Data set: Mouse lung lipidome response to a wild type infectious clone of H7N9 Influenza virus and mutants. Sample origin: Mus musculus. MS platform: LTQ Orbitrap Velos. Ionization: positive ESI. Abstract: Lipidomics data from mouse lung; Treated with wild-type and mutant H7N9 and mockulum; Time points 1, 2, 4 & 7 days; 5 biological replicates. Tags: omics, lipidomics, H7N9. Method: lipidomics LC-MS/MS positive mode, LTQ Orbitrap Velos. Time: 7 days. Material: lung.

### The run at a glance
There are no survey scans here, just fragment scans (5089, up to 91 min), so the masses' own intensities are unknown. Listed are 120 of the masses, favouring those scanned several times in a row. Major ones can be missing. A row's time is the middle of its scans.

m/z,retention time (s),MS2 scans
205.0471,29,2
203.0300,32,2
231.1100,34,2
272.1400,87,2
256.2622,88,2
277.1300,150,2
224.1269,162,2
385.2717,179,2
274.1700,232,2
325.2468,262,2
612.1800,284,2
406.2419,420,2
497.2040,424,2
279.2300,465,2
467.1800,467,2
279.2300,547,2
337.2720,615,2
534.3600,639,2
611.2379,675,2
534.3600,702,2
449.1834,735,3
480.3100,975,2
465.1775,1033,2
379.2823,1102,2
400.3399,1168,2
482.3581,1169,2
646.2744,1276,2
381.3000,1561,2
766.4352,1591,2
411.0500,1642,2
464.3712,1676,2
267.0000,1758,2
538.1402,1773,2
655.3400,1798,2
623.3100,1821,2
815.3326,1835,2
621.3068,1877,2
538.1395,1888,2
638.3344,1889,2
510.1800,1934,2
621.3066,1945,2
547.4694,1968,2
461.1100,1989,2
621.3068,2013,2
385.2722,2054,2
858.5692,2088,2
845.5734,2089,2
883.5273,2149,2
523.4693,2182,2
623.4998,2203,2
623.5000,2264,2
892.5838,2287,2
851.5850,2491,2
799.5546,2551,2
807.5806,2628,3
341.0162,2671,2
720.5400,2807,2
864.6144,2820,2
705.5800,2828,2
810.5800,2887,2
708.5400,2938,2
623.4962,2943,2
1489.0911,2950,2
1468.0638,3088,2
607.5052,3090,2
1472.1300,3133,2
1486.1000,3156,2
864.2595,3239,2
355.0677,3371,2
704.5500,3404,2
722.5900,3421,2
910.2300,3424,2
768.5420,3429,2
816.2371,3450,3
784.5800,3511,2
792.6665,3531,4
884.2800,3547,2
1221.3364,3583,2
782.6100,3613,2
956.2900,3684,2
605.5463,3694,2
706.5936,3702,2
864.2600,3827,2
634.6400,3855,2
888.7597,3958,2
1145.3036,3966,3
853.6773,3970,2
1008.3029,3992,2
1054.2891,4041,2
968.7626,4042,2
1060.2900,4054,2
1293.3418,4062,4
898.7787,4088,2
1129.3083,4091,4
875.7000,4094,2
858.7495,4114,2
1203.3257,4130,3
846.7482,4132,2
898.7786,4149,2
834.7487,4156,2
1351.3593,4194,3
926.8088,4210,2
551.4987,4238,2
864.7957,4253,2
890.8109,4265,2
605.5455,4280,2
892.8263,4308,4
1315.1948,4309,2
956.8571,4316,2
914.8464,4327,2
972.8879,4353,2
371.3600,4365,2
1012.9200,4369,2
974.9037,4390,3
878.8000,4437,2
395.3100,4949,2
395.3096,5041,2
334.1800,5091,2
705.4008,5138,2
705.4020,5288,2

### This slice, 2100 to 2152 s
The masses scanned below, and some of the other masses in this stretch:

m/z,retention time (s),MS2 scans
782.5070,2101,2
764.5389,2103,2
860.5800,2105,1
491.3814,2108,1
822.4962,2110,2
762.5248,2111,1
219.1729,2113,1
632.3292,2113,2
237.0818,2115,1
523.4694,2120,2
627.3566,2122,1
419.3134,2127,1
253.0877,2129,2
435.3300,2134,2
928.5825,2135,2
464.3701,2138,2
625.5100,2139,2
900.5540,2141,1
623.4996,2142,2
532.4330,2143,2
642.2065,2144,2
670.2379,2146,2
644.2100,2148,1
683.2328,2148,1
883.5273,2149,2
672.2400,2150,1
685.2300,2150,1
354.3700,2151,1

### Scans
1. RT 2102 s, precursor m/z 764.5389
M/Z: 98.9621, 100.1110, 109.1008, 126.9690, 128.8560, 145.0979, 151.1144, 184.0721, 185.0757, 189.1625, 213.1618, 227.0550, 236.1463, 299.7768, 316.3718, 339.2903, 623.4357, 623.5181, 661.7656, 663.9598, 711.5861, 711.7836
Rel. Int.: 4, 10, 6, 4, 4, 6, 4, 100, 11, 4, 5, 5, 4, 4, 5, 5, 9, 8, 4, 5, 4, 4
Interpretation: Best ion formula, uncertain: C40H79NO10P+. This scan alone may not settle the call. Estimated probability 0.78.
Fragment ions: 100.1110 C6H14N+; 109.1008 C8H13+; 184.0721 C5H15NO4P+; 189.1625 C14H21+; 213.1618 C16H21+; 227.0550 C10H11O6+

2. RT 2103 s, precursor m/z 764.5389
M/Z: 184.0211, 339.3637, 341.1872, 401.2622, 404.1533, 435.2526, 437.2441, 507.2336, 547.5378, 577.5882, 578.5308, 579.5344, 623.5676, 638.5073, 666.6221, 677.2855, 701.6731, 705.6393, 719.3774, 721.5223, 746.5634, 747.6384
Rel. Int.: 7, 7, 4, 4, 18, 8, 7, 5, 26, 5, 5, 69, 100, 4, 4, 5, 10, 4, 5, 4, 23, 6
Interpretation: Lipid: PS 34:0 (C40H78NO10P, [M+H]+).
Fragment ions: 577.5882 C39H77O2+; 579.5344 C37H71O4+

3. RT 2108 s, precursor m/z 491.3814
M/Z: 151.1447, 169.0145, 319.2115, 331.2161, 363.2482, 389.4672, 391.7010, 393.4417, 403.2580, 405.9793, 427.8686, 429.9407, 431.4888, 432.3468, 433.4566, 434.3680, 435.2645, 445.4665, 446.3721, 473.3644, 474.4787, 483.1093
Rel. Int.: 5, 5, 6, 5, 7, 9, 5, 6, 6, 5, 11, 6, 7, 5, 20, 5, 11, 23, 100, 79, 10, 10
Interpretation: Best ion formula, uncertain: C29H51N2O4+.

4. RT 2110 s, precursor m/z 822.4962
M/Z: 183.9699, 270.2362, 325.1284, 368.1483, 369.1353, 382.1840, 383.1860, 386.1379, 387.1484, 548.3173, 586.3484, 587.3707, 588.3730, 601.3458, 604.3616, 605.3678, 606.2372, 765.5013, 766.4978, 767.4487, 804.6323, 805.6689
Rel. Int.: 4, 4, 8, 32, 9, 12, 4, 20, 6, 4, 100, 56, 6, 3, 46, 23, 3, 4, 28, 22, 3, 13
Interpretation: Likely formula C48H69N3O7 ([M+Na]+, ion C48H69N3NaO7+). This scan alone may not settle the call. Estimated probability 0.76.
Fragment ions: 368.1483 C21H22NO5+; 382.1840 C19H28NO7+; 386.1379 C24H20NO4+; 387.1484 C27H19N2O+; 604.3616 C37H50NO6+; 766.4978 C47H69NNaO6+ loss of CN2O
Structure candidates for C48H69N3O7 [M+Na]+, most likely first: 0.05 CC(C)(C)c1cc(Cn2c(=O)n(Cc3cc(C(C)(C)C)c(O)c(C(C)(C)C)c3)c(=O)n(Cc3cc(C(C)(C)C)c(O)c(C(C)(C)CO)c3)c2=O)cc(C(C)(C)C)c1O (in silico); 0.03 CC(C)(C)c1cc(Cn2c(=O)n(Cc3cc(C(C)(C)C)c(O)c(C(C)(C)C)c3)c(=O)n(C(O)c3cc(C(C)(C)C)c(O)c(C(C)(C)C)c3)c2=O)cc(C(C)(C)C)c1O (in silico); 0.03 CC(C)(C)c1cc(Cn2c(=O)n(Cc3cc(C(C)(C)C)c(O)c(C(C)(C)C)c3)c(=O)n(Cc3cc(C(C)(C)C)c(O)c(C(C)(C)C)c3O)c2=O)cc(C(C)(C)C)c1O (in silico); 0.89 none of these

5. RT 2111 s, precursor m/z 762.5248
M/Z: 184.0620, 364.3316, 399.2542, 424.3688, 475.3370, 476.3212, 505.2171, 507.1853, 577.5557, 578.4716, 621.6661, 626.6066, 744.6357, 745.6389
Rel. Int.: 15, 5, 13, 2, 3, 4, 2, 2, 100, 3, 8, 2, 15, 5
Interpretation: Likely the lipid PS 34:1 (C40H76NO10P, [M+H]+). This scan alone may not settle the call. Estimated probability 0.76.
Fragment ions: 399.2542 C28H33NO+•; 577.5557 C38H73O3+

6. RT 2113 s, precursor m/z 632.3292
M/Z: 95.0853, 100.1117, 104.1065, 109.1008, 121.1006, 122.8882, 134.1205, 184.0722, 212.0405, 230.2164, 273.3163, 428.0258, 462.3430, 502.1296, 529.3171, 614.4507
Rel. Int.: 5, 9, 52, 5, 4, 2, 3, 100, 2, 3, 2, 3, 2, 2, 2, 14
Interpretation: Fragments with one fitting formula: 104.1065 C5H14NO+, 100.1117 C6H14N+. Possible markers: 104.1065 (choline). No confident formula. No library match.

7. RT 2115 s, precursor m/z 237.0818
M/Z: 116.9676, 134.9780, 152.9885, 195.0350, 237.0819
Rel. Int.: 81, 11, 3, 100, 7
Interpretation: Reads as inorganic or metal-containing ion. Estimated probability 0.93.

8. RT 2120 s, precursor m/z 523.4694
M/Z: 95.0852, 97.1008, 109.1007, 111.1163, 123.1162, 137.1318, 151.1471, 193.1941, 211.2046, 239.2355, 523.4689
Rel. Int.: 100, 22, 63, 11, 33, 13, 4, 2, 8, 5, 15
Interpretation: Best ion formula, uncertain: C33H63O4+.
Fragment ions: 95.0852 C7H11+; 97.1008 C7H13+; 109.1007 C8H13+; 111.1163 C8H15+; 123.1162 C9H15+; 137.1318 C10H17+; 151.1471 C11H19+; 211.2046 C14H27O+; 239.2355 C16H31O+; 523.4689 precursor

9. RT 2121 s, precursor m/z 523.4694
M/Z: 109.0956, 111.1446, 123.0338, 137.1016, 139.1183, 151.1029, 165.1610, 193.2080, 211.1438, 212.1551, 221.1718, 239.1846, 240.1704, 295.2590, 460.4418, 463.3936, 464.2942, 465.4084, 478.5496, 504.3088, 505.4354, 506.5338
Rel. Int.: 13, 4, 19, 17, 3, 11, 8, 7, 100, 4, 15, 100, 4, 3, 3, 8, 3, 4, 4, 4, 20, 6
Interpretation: The ion is C33H63O4+. This scan alone may not settle the call.

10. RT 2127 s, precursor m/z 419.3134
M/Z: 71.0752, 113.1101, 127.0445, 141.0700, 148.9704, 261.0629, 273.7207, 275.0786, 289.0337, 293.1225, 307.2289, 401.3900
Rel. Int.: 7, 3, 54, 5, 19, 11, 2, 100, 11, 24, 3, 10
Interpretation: The ion is C26H43O4+. This scan alone may not settle the call. Much of the strong signal is not assigned to this ion.

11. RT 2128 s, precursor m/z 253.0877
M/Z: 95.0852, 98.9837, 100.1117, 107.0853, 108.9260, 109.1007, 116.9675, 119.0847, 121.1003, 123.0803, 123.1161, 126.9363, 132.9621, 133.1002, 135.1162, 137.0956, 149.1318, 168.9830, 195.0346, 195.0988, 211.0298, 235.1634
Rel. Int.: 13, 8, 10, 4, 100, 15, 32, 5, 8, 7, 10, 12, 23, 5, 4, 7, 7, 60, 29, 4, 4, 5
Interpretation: Fragments with one fitting formula: 149.1318 C11H17+, 137.0956 C9H13O+, 123.1161 C9H15+, 123.0803 C8H11O+, 121.1003 C9H13+, 119.0847 C9H11+, 109.1007 C8H13+, 95.0852 C7H11+. No confident formula. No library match.

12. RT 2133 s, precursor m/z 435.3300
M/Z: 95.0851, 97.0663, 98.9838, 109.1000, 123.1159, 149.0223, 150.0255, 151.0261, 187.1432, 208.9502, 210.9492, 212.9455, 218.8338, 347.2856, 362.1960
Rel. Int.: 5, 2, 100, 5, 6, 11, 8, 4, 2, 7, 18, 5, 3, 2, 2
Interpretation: Fragments with one fitting formula: 123.1159 C9H15+, 109.1000 C8H13+. No confident formula. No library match.

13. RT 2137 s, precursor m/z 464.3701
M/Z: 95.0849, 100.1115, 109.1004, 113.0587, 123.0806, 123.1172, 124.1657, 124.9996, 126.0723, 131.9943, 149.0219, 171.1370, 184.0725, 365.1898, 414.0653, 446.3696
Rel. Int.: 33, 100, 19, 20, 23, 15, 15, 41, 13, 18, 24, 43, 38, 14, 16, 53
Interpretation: Fragments with one fitting formula: 123.0806 C8H11O+, 109.1004 C8H13+, 100.1115 C6H14N+, 95.0849 C7H11+. No confident formula. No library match.

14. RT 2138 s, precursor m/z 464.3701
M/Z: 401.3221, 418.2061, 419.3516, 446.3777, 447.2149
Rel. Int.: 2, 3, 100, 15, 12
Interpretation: Best ion formula, uncertain: C28H50NO4+. This scan alone may not settle the call. Estimated probability 0.74.
Fragment ions: 419.3516 C27H47O3+ loss of CH3NO

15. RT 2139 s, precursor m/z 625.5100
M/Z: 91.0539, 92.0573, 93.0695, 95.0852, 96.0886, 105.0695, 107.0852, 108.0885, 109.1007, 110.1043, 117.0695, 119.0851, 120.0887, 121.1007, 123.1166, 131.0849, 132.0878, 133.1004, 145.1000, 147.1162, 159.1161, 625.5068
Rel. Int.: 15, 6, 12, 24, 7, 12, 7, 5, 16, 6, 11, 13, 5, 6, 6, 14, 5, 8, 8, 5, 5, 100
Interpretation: Fragments with one fitting formula: 159.1161 C12H15+, 147.1162 C11H15+, 145.1000 C11H13+, 133.1004 C10H13+, 131.0849 C10H11+, 123.1166 C9H15+, 121.1007 C9H13+, 119.0851 C9H11+, 117.0695 C9H9+, 109.1007 C8H13+, 107.0852 C8H11+, 105.0695 C8H9+, 95.0852 C7H11+, 93.0695 C7H9+, 91.0539 C7H7+. Possible markers: 91.0539 (benzyl or tropylium). Formula candidates: C36H69N2O6+, score 0.21. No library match.

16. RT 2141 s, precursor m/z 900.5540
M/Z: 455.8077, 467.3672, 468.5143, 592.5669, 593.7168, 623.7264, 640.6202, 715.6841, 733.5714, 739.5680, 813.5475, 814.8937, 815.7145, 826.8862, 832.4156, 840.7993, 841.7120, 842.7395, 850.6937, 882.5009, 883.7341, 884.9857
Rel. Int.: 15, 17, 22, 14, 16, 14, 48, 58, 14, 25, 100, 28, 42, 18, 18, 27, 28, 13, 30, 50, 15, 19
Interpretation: Best ion formula, uncertain: C47H83NO13P+. Another ion of the same compound would help confirm this. Much of the strong signal is not assigned to this ion.

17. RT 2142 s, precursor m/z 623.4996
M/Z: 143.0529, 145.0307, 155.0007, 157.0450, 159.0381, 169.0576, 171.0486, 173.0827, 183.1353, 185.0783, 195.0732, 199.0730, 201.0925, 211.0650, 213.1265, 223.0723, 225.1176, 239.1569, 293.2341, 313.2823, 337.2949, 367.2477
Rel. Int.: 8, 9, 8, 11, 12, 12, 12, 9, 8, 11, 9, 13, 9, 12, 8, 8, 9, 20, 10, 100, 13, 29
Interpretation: The ion is C41H67O4+. This scan alone may not settle the call. Much of the strong signal is not assigned to this ion.

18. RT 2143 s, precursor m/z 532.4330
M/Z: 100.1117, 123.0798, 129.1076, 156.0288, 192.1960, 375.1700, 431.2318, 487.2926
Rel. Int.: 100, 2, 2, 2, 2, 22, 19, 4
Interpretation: Best ion formula, uncertain: C33H58NO4+. This scan alone may not settle the call. Estimated probability 0.77.
Fragment ions: 100.1117 C6H14N+

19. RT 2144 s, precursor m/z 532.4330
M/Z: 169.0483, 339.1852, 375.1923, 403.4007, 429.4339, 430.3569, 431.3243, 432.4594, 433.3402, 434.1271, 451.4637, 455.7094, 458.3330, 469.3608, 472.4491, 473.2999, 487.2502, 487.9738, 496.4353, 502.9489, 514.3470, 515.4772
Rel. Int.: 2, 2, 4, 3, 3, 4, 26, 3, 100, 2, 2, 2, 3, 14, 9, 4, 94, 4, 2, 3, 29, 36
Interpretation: Best ion formula, uncertain: C33H58NO4+. Much of the strong signal is not assigned to this ion.

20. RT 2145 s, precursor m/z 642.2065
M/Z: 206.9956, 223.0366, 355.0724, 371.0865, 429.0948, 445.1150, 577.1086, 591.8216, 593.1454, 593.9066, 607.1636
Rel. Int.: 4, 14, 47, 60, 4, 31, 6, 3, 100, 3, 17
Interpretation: Reads as siloxane background ion. This scan alone may not settle the call. Estimated probability 0.93.

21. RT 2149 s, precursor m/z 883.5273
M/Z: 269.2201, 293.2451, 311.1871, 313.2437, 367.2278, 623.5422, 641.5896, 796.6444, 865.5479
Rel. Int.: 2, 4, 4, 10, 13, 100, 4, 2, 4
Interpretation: The ion is C47H80O13P+. This scan alone may not settle the call.

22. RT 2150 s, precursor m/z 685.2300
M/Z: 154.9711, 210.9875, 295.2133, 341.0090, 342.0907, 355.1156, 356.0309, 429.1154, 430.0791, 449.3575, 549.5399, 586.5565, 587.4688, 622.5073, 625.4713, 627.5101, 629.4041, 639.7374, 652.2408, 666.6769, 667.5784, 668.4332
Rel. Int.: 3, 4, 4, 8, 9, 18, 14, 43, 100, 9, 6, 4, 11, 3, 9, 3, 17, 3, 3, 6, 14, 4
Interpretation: Reads as siloxane background ion. This scan alone may not settle the call. Estimated probability 0.93.

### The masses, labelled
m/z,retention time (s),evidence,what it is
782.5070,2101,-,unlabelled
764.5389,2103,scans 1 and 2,"PS 34:0, C40H78NO10P [M+H]+"
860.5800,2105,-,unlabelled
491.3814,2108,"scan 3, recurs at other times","tentatively C29H51N2O4+ (perhaps background, or a peak's tail)"
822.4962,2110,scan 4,probably C48H69N3O7 [M+Na]+
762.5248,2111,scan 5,"likely PS 34:1, C40H76NO10P [M+H]+"
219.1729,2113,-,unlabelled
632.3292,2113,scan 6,unlabelled
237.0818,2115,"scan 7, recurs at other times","probably an inorganic or metal-containing ion (perhaps background, or a peak's tail)"
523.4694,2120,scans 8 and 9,tentatively C33H63O4+
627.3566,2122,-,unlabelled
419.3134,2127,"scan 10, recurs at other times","probably C26H43O4+ (the spectrum may be mixed) (perhaps background, or a peak's tail)"
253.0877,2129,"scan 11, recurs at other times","unlabelled (perhaps background, or a peak's tail)"
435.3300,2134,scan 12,unlabelled
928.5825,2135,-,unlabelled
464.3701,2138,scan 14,tentatively C28H50NO4+
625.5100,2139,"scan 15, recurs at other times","unlabelled (perhaps background, or a peak's tail)"
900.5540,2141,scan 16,tentatively C47H83NO13P+ (the spectrum may be mixed)
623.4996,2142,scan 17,probably C41H67O4+ (the spectrum may be mixed)
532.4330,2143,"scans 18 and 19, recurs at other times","tentatively C33H58NO4+ (perhaps background, or a peak's tail)"
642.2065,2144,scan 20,probably a siloxane background ion
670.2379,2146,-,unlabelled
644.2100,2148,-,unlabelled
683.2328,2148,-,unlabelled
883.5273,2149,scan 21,probably C47H80O13P+
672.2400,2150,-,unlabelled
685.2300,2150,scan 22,probably a siloxane background ion
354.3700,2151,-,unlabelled